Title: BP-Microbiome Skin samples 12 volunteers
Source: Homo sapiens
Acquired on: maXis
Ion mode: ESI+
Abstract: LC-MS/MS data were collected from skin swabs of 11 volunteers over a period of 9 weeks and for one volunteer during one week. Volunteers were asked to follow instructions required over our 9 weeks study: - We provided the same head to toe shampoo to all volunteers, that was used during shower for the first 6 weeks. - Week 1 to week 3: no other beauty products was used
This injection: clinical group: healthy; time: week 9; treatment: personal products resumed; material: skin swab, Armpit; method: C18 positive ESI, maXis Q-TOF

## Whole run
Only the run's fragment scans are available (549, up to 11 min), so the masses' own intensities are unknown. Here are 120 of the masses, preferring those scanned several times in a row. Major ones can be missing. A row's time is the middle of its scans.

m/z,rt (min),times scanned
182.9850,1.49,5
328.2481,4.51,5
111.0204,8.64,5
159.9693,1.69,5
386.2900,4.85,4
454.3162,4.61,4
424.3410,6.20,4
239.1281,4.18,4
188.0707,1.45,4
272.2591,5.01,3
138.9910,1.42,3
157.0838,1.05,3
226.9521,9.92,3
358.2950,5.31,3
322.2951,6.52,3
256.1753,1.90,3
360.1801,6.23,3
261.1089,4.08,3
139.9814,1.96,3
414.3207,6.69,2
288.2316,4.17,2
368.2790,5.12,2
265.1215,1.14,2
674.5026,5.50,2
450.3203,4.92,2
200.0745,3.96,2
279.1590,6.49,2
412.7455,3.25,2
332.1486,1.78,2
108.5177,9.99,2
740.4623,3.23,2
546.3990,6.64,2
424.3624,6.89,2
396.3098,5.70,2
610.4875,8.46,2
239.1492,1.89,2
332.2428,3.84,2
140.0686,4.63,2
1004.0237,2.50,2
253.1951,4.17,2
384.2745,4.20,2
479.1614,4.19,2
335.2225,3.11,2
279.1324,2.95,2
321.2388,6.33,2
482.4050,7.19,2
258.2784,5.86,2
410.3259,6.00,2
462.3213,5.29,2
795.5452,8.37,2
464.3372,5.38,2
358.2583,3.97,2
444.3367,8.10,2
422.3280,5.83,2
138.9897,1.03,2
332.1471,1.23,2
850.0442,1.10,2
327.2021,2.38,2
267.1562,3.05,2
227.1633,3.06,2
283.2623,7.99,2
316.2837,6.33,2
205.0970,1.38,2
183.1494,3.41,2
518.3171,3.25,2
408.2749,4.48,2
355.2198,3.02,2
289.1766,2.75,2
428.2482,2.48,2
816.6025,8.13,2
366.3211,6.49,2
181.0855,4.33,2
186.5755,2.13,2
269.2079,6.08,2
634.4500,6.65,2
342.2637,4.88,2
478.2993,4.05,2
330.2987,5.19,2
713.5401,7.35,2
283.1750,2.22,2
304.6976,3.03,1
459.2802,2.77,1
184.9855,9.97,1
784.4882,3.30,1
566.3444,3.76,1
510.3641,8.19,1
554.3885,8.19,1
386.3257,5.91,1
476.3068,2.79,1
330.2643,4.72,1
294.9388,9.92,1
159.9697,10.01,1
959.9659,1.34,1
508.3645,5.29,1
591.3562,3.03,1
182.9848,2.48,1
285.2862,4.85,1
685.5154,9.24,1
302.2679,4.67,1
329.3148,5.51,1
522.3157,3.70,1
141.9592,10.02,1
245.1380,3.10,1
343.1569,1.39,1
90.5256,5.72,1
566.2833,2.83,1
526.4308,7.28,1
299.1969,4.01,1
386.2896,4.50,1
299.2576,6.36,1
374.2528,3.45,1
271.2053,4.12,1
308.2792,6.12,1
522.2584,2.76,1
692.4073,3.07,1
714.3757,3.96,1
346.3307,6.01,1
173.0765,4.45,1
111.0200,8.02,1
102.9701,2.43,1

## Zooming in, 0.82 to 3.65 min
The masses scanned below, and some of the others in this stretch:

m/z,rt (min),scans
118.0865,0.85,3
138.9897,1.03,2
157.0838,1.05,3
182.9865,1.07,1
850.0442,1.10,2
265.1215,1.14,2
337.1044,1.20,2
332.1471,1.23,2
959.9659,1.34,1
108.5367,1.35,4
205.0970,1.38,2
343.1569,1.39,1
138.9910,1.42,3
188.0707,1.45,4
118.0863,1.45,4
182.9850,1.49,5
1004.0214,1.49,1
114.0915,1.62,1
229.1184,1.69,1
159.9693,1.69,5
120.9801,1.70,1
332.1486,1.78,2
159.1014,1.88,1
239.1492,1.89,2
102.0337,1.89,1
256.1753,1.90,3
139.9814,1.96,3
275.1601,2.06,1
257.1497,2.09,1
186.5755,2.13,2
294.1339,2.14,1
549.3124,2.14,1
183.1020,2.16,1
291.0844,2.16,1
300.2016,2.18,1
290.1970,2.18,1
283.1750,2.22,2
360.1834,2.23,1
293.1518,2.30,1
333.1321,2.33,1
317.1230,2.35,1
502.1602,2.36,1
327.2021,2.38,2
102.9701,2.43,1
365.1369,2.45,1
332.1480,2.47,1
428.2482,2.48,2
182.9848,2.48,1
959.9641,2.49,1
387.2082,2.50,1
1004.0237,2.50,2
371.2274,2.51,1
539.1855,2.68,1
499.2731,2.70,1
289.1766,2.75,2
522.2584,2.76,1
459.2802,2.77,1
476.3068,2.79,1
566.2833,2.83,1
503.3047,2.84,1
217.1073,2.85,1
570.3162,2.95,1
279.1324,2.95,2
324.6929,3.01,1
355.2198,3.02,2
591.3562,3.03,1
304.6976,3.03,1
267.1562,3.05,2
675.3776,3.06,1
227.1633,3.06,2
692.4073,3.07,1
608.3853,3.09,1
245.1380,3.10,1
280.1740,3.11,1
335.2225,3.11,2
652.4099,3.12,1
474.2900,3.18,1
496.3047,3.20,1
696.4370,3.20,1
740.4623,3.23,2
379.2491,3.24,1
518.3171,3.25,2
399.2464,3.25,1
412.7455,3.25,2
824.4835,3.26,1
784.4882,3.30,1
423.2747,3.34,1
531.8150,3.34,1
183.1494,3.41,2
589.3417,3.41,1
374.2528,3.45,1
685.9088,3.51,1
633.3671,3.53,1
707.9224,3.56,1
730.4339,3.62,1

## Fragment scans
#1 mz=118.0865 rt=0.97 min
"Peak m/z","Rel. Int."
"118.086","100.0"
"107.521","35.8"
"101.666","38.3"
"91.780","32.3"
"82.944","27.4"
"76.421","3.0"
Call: Tentative composition C5H12NO2+. A better scan would help confirm this.

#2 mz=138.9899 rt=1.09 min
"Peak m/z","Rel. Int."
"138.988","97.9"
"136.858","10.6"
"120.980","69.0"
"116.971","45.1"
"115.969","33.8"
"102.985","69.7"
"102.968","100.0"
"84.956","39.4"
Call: Reads as inorganic or metal-containing ion.

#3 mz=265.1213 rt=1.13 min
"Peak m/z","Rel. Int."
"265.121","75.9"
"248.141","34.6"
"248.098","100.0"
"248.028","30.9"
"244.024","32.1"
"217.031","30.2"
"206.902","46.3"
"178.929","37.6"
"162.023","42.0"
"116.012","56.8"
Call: Tentative composition C10H21N2O4S+. A better scan would help confirm this.

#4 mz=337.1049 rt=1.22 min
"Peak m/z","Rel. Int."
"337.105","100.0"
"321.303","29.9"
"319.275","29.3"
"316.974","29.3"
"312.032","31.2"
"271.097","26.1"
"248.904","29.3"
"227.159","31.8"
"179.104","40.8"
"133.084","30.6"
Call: Ion formula C18H18NaO5+; adduct and structure open. Another ion of the same compound would help confirm this. Some main peaks are unassigned, so the spectrum may be mixed.

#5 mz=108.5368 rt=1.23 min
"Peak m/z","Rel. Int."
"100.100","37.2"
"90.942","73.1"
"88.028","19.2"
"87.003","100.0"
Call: Reads as inorganic or metal-containing ion. A better scan would help confirm this.

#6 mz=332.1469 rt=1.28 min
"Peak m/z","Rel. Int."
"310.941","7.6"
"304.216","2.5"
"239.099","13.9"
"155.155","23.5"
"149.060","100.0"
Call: Tentative composition C18H22NO5+. A better scan would help confirm this.
Assigned peaks: 149.060 = C9H9O2+ (loss of C9H13NO3)
Candidates for C18H18O5 [M+NH4]+, with the chance of each: Diethylene glycol dibenzoate, O=C(OCCOCCOC(=O)c1ccccc1)c1ccccc1 (29%); something else (71%)

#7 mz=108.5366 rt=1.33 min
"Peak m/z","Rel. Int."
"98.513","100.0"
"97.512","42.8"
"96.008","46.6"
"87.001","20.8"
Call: Reads as inorganic or metal-containing ion. A better scan would help confirm this.

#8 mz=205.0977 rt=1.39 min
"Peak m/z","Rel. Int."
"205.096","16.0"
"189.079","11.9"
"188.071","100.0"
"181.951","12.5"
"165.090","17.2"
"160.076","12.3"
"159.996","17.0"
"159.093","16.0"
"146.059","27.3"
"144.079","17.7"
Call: [M+H]+ of C11H12N2O2, probably 2-(1H-indol-3-ylmethylamino)acetic acid, O=C(O)CNCc1c[nH]c2ccccc12.
Assigned peaks: 146.059 = C9H8NO+ (loss of C2H5NO); 159.093 = C10H11N2+ (loss of CH2O2); 160.076 = C10H10NO+ (loss of CH3NO); 165.090 = C10H13O2+ (loss of CN2); 188.071 = C11H10NO2+ (loss of NH3); 205.096 = C11H13N2O2+ (precursor)
Candidates for C11H12N2O2 [M+H]+, with the chance of each: 2-(1H-indol-3-ylmethylamino)acetic acid, O=C(O)CNCc1c[nH]c2ccccc12 (83%); Tryptophan, NC(Cc1c[nH]c2ccccc12)C(=O)O (8%); something else (9%)

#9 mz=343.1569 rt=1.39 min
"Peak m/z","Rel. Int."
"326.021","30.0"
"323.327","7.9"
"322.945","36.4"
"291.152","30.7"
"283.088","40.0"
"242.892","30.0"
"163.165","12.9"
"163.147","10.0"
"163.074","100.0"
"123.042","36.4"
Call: Tentative composition C20H23O5+. A better scan would help confirm this. Some main peaks are unassigned, so the spectrum may be mixed.

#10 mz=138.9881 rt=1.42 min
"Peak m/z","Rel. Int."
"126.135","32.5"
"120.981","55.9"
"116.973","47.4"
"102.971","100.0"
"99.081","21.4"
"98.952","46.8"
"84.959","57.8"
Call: Reads as inorganic or metal-containing ion.

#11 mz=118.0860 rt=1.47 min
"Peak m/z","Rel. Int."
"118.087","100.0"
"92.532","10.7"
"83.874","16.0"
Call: Tentative composition C5H12NO2+. A better scan would help confirm this.

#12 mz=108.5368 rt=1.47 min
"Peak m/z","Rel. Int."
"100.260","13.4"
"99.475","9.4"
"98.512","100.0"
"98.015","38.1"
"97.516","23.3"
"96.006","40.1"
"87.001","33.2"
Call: Reads as inorganic or metal-containing ion. A better scan would help confirm this.

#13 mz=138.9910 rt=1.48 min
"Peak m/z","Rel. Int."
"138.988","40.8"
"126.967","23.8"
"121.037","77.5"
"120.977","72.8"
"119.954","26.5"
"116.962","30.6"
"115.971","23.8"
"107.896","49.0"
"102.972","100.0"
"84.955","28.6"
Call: Reads as inorganic or metal-containing ion. A better scan would help confirm this.

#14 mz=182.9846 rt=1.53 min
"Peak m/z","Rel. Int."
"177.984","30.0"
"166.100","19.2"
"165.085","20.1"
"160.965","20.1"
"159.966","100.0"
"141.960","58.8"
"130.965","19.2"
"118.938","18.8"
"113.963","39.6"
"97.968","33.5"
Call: Reads as inorganic or metal-containing ion.

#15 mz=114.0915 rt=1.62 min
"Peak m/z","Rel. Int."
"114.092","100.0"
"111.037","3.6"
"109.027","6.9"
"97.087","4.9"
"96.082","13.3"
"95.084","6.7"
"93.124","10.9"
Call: Tentative composition C6H12NO+.

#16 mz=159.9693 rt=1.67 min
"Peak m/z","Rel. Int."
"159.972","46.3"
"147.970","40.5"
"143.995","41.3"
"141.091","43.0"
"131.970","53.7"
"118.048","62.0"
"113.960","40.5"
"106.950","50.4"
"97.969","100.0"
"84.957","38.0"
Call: Tentative composition C4H2NO4S+. A better scan would help confirm this. Some main peaks are unassigned, so the spectrum may be mixed.

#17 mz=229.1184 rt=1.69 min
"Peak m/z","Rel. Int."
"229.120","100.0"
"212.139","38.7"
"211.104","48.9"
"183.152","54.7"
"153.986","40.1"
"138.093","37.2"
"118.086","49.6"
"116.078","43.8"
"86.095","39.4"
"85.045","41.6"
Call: Ion formula C10H17N2O4+; adduct and structure open. A better scan would help confirm this.

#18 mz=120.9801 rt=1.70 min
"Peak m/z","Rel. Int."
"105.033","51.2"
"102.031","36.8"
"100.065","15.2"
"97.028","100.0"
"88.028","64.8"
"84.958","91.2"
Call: Reads as inorganic or metal-containing ion. A better scan would help confirm this.

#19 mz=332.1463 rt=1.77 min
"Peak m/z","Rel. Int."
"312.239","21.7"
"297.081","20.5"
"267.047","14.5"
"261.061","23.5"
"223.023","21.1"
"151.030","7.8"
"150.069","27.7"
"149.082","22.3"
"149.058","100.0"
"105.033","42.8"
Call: Ion formula C18H22NO5+; adduct and structure open. A better scan would help confirm this. Some main peaks are unassigned, so the spectrum may be mixed.

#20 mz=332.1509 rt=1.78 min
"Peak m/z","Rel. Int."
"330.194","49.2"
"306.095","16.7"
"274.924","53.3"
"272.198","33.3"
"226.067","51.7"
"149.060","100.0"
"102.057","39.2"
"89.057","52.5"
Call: Tentative composition C18H22NO5+. A better scan would help confirm this. Some main peaks are unassigned, so the spectrum may be mixed.

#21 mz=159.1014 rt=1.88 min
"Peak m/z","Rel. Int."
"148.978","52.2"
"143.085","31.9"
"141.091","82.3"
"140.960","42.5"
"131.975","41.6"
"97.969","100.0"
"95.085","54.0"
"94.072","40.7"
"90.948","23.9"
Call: Tentative composition C8H15O3+. Some main peaks are unassigned, so the spectrum may be mixed.

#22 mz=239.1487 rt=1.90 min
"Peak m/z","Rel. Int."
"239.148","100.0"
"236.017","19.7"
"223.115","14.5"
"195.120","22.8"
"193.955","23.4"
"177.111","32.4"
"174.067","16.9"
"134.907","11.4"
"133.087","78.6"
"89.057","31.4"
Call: Ion formula C10H23O6+; adduct and structure open. A better scan would help confirm this.

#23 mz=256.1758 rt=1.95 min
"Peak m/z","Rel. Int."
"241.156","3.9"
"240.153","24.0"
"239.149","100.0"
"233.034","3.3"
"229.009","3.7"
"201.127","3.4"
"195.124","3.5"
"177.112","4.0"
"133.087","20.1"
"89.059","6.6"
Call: Ion formula C10H26NO6+; adduct and structure open. A better scan would help confirm this.
Assigned peaks: 89.059 = C4H9O2+; 177.112 = C8H17O4+; 239.149 = C10H23O6+ (loss of NH3)

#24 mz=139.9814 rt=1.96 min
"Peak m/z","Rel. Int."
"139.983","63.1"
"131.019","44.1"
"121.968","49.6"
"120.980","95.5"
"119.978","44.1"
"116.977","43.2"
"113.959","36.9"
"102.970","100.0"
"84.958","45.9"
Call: Reads as inorganic or metal-containing ion. A better scan would help confirm this.

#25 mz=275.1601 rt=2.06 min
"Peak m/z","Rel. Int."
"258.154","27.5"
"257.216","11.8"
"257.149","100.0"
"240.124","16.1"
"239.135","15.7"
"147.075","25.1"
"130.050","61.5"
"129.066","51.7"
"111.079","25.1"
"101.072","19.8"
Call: Tentatively N(2)-(3-hydroxy-3-methylhexanoyl)-glutamine, CCCC(C)(O)CC(=O)NC(CCC(N)=O)C(=O)O (C12H22N2O5, [M+H]+). Class: Carboxylic acids and derivatives.
Assigned peaks: 101.072 = C4H9N2O+ (loss of C8H14O4); 111.079 = C7H11O+ (loss of C5H12N2O4); 129.066 = C5H9N2O2+ (loss of C7H14O3); 130.050 = C5H8NO3+ (loss of C7H15NO2); 147.075 = C5H11N2O3+ (loss of C7H12O2); 240.124 = C12H18NO4+ (loss of H2O + NH3); 257.149 = C12H21N2O4+ (loss of H2O)
Candidates for C12H22N2O5 [M+H]+, with the chance of each: N(2)-(3-hydroxy-3-methylhexanoyl)-glutamine, CCCC(C)(O)CC(=O)NC(CCC(N)=O)C(=O)O (57%); something else (43%)

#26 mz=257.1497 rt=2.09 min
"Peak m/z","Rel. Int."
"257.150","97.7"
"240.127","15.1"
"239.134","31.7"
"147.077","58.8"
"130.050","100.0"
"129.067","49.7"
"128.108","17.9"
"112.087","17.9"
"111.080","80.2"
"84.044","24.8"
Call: Comes out with scan 25, and together they fit one molecule, C12H22N2O5, as [M+H]+ there and [M+H-H2O]+ here. That would make the ion C12H21N2O4+.
Assigned peaks: 84.044 = C4H6NO+ (loss of C8H15NO3); 111.080 = C7H11O+ (loss of C5H10N2O3); 128.108 = C7H14NO+ (loss of C5H7NO3); 129.067 = C5H9N2O2+ (loss of C7H12O2); 130.050 = C5H8NO3+ (loss of C7H13NO); 147.077 = C5H11N2O3+ (loss of C7H10O); 257.150 = C12H21N2O4+ (precursor)
Candidates for C12H20N2O4 [M+H]+, with the chance of each: N(2)-[(2E)-3-methylhex-2-enoyl]-glutamine, CCCC(C)=CC(=O)NC(CCC(N)=O)C(=O)O (17%); 5-amino-2-(hept-2-enoylamino)-5-oxopentanoic acid, CCCCC=CC(=O)NC(CCC(N)=O)C(=O)O (in silico) (6%); something else (77%)

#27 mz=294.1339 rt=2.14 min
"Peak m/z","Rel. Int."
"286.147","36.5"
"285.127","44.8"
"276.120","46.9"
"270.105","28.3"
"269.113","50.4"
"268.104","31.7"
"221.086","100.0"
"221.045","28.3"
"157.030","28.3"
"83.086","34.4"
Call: Tentative composition C15H20NO5+. A better scan would help confirm this. Some main peaks are unassigned, so the spectrum may be mixed.

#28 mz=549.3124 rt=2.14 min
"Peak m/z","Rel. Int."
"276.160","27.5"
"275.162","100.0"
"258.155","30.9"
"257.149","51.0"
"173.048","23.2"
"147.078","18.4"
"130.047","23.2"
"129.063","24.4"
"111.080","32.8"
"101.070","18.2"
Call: Appears at about the same time as scan 25, and the two masses fit one molecule, C12H22N2O5, as [M+H]+ there and [2M+H]+ here. So this ion is probably C24H45N4O10+.
Assigned peaks: 101.070 = C4H9N2O+; 111.080 = C7H11O+; 147.078 = C5H11N2O3+; 257.149 = C12H21N2O4+; 276.160 = C16H22NO3+

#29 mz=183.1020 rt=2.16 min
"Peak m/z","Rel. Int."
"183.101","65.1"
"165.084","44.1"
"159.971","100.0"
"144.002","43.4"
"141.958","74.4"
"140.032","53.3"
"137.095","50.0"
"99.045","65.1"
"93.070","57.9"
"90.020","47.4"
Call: Tentative composition C10H15O3+. Some main peaks are unassigned, so the spectrum may be mixed.

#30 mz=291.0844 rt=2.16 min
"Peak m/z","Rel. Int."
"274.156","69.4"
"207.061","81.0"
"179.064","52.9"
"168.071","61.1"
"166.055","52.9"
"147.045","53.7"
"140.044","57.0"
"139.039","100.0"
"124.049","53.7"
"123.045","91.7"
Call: Tentative composition C15H15O6+. Some main peaks are unassigned, so the spectrum may be mixed.

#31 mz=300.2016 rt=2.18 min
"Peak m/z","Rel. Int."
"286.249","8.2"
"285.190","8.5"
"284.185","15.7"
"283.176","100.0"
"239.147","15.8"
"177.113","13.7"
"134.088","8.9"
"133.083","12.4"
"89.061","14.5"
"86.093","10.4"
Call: Tentative composition C12H30NO7+. Another ion of the same compound would help confirm this.
Assigned peaks: 89.061 = C4H9O2+; 239.147 = C10H23O6+ (loss of C2H7NO); 283.176 = C12H27O7+ (loss of NH3)

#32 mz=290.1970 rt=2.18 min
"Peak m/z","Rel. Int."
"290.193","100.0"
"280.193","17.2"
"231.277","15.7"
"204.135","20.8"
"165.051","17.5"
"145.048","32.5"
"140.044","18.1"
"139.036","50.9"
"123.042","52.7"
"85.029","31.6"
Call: Lipid: CAR 7:0;O (C14H27NO5, [M+H]+).
Assigned peaks: 85.029 = C4H5O2+; 123.042 = C7H7O2+; 290.193 = C14H28NO5+ (precursor)

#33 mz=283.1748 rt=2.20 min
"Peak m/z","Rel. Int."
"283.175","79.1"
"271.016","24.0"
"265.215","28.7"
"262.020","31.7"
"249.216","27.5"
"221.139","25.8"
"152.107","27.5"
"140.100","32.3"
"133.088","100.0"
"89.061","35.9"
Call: Tentative composition C12H27O7+. Some main peaks are unassigned, so the spectrum may be mixed.

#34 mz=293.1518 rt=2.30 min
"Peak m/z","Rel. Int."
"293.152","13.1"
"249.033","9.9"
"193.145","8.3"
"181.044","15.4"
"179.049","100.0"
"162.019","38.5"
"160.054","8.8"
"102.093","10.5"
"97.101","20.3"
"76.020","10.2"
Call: Tentatively S-(1-hydroxy-3-methylhexan-3-yl)-cysteinylglycine, CCCC(C)(CCO)SCC(N)C(=O)NCC(=O)O or a related isomer (C12H24N2O4S, [M+H]+). Class: Carboxylic acids and derivatives.
Assigned peaks: 76.020 = C2H6NS+; 97.101 = C7H13+ (loss of C5H12N2O4S); 179.049 = C5H11N2O3S+ (loss of C7H14O); 193.145 = C9H21O4+ (loss of C3H4N2S); 293.152 = C12H25N2O4S+ (precursor)

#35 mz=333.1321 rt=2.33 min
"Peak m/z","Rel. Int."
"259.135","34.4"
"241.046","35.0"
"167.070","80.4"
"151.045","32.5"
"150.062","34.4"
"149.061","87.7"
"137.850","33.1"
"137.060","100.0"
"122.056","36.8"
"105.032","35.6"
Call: Tentative composition C18H21O6+. A better scan would help confirm this.
Assigned peaks: 105.032 = C7H5O+; 137.060 = C8H9O2+ (loss of C10H12O4); 149.061 = C9H9O2+ (loss of C9H12O4); 167.070 = C9H11O3+ (loss of C9H10O3); 259.135 = C16H19O3+ (loss of C2H2O3)

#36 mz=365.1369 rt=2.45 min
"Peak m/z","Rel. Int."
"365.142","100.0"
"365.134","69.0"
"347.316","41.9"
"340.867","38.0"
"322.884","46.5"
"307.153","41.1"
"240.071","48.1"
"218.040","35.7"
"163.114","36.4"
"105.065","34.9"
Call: Tentative composition C20H22NaO5+. Another ion of the same compound would help confirm this. Some main peaks are unassigned, so the spectrum may be mixed.

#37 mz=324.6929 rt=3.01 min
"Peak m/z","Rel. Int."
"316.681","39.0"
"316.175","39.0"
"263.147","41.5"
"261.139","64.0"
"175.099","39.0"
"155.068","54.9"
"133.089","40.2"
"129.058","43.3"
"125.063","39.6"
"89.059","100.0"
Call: By mass alone: 89.059 C4H9O2+. Often a marker: 89.059 (polyethylene glycol unit); isomers are possible.

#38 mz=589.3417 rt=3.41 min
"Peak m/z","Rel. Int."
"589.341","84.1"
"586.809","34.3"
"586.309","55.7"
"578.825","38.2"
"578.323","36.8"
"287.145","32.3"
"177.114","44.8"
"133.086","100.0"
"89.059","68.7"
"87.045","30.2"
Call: By mass alone: 89.059 C4H9O2+, 87.045 C4H7O2+. Often a marker: 89.059 (polyethylene glycol unit); isomers are possible.

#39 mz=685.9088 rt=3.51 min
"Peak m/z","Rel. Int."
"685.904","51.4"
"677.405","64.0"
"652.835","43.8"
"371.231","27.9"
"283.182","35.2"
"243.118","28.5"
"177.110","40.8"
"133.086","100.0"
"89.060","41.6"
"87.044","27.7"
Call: By mass alone: 89.060 C4H9O2+, 87.044 C4H7O2+. Often a marker: 89.060 (polyethylene glycol unit); isomers are possible.

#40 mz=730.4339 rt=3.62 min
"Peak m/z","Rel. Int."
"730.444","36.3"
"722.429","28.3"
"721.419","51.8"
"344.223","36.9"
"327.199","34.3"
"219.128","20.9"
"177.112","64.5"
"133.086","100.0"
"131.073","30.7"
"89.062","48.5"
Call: Not annotated.

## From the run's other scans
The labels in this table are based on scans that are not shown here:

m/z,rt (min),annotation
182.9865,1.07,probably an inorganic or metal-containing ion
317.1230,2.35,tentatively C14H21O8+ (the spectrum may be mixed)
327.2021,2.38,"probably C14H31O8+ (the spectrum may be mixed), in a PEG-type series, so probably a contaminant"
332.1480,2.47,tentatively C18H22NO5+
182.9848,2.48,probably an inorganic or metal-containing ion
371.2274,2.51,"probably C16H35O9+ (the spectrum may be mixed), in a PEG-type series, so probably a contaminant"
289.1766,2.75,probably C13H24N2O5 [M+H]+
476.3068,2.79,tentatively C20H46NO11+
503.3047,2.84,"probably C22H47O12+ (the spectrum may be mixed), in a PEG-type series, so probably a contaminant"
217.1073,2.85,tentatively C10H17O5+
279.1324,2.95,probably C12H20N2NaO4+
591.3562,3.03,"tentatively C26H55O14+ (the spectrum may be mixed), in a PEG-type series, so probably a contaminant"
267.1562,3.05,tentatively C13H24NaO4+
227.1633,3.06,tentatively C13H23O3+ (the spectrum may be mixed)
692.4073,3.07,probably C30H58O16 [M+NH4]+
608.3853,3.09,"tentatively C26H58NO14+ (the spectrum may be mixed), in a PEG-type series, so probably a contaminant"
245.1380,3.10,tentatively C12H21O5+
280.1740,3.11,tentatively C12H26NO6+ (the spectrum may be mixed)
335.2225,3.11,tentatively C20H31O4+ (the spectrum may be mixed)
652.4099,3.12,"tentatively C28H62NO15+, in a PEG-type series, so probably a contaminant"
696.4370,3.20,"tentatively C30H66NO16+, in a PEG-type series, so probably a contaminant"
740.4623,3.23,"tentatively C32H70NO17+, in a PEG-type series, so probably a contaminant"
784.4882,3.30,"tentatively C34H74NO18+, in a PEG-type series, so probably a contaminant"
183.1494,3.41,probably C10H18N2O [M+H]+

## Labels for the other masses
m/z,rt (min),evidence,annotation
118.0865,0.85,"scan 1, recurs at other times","tentatively C5H12NO2+ (perhaps background, or a peak's tail)"
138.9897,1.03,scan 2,probably an inorganic or metal-containing ion
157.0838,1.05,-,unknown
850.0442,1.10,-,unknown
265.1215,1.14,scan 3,tentatively C10H21N2O4S+
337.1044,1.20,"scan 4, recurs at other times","probably C18H18NaO5+ (the spectrum may be mixed) (perhaps background, or a peak's tail)"
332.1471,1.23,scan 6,tentatively C18H22NO5+
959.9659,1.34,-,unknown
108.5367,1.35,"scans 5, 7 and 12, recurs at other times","probably an inorganic or metal-containing ion (perhaps background, or a peak's tail)"
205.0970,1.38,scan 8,"likely 2-(1H-indol-3-ylmethylamino)acetic acid, C11H12N2O2 [M+H]+"
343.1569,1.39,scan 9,tentatively C20H23O5+ (the spectrum may be mixed)
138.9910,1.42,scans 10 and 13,probably an inorganic or metal-containing ion
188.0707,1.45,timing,probably [M+H-NH3]+ of the molecule that gives 205.0970 (likely 2-(1H-indol-3-ylmethylamino)acetic acid)
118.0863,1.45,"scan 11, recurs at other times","tentatively C5H12NO2+ (perhaps background, or a peak's tail)"
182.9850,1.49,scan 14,probably an inorganic or metal-containing ion
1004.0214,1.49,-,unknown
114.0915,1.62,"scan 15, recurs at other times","tentatively C6H12NO+ (perhaps background, or a peak's tail)"
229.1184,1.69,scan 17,probably C10H17N2O4+
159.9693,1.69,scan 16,tentatively C4H2NO4S+ (the spectrum may be mixed)
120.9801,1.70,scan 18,probably an inorganic or metal-containing ion
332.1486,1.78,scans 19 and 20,probably C18H22NO5+ (the spectrum may be mixed)
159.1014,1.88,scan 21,tentatively C8H15O3+ (the spectrum may be mixed)
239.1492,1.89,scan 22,"probably C10H23O6+, in a PEG-type series, so probably a contaminant"
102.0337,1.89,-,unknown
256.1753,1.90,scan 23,probably C10H26NO6+
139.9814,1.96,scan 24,probably an inorganic or metal-containing ion
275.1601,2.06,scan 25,"tentatively N(2)-(3-hydroxy-3-methylhexanoyl)-glutamine, C12H22N2O5 [M+H]+"
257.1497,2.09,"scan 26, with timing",probably [M+H-H2O]+ of the molecule that gives 275.1601 (tentatively N(2)-(3-hydroxy-3-methylhexanoyl)-glutamine)
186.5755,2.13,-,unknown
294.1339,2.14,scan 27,tentatively C15H20NO5+ (the spectrum may be mixed)
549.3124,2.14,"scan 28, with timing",probably [2M+H]+ of the molecule that gives 275.1601 (tentatively N(2)-(3-hydroxy-3-methylhexanoyl)-glutamine)
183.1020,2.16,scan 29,tentatively C10H15O3+ (the spectrum may be mixed)
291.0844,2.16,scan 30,tentatively C15H15O6+ (the spectrum may be mixed)
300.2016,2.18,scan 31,tentatively C12H30NO7+
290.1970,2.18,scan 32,"CAR 7:0;O, C14H27NO5 [M+H]+"
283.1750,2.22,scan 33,"tentatively C12H27O7+ (the spectrum may be mixed), in a PEG-type series, so probably a contaminant"
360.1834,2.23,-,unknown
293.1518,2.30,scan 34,"tentatively S-(1-hydroxy-3-methylhexan-3-yl)-cysteinylglycine or an isomer, C12H24N2O4S [M+H]+"
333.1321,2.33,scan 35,tentatively C18H21O6+
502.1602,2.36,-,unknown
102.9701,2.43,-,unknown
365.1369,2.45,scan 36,tentatively C20H22NaO5+ (the spectrum may be mixed)
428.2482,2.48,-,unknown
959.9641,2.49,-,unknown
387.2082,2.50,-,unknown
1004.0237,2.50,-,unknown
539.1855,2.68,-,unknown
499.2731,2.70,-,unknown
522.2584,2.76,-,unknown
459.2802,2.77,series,"probably an ethoxylated polymer, in a series 44.026 Da apart in neutral mass"
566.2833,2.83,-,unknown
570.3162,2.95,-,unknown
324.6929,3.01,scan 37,unknown
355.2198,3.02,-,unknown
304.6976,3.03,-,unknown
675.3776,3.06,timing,probably [M+H]+ of the molecule that gives 692.4073 (C30H58O16)
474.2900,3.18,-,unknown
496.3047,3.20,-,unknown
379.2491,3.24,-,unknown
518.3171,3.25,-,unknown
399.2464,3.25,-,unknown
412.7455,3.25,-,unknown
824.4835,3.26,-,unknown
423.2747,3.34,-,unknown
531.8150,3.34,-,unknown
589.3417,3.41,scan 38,unknown
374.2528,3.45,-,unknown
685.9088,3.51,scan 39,unknown
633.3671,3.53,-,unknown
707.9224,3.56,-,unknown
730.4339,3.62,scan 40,unknown

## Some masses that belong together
- At 1.38 min, 2 masses probably come from one molecule, likely 2-(1H-indol-3-ylmethylamino)acetic acid (C11H12N2O2): 205.0970 [M+H]+ and 188.0707 [M+H-NH3]+.
- At 2.06 min, 3 masses probably come from one molecule, tentatively N(2)-(3-hydroxy-3-methylhexanoyl)-glutamine (C12H22N2O5): 275.1601 [M+H]+, 257.1497 [M+H-H2O]+ and 549.3124 [2M+H]+.
- At 3.07 min, 2 masses probably come from one molecule, C30H58O16: 692.4073 [M+NH4]+ and 675.3776 [M+H]+.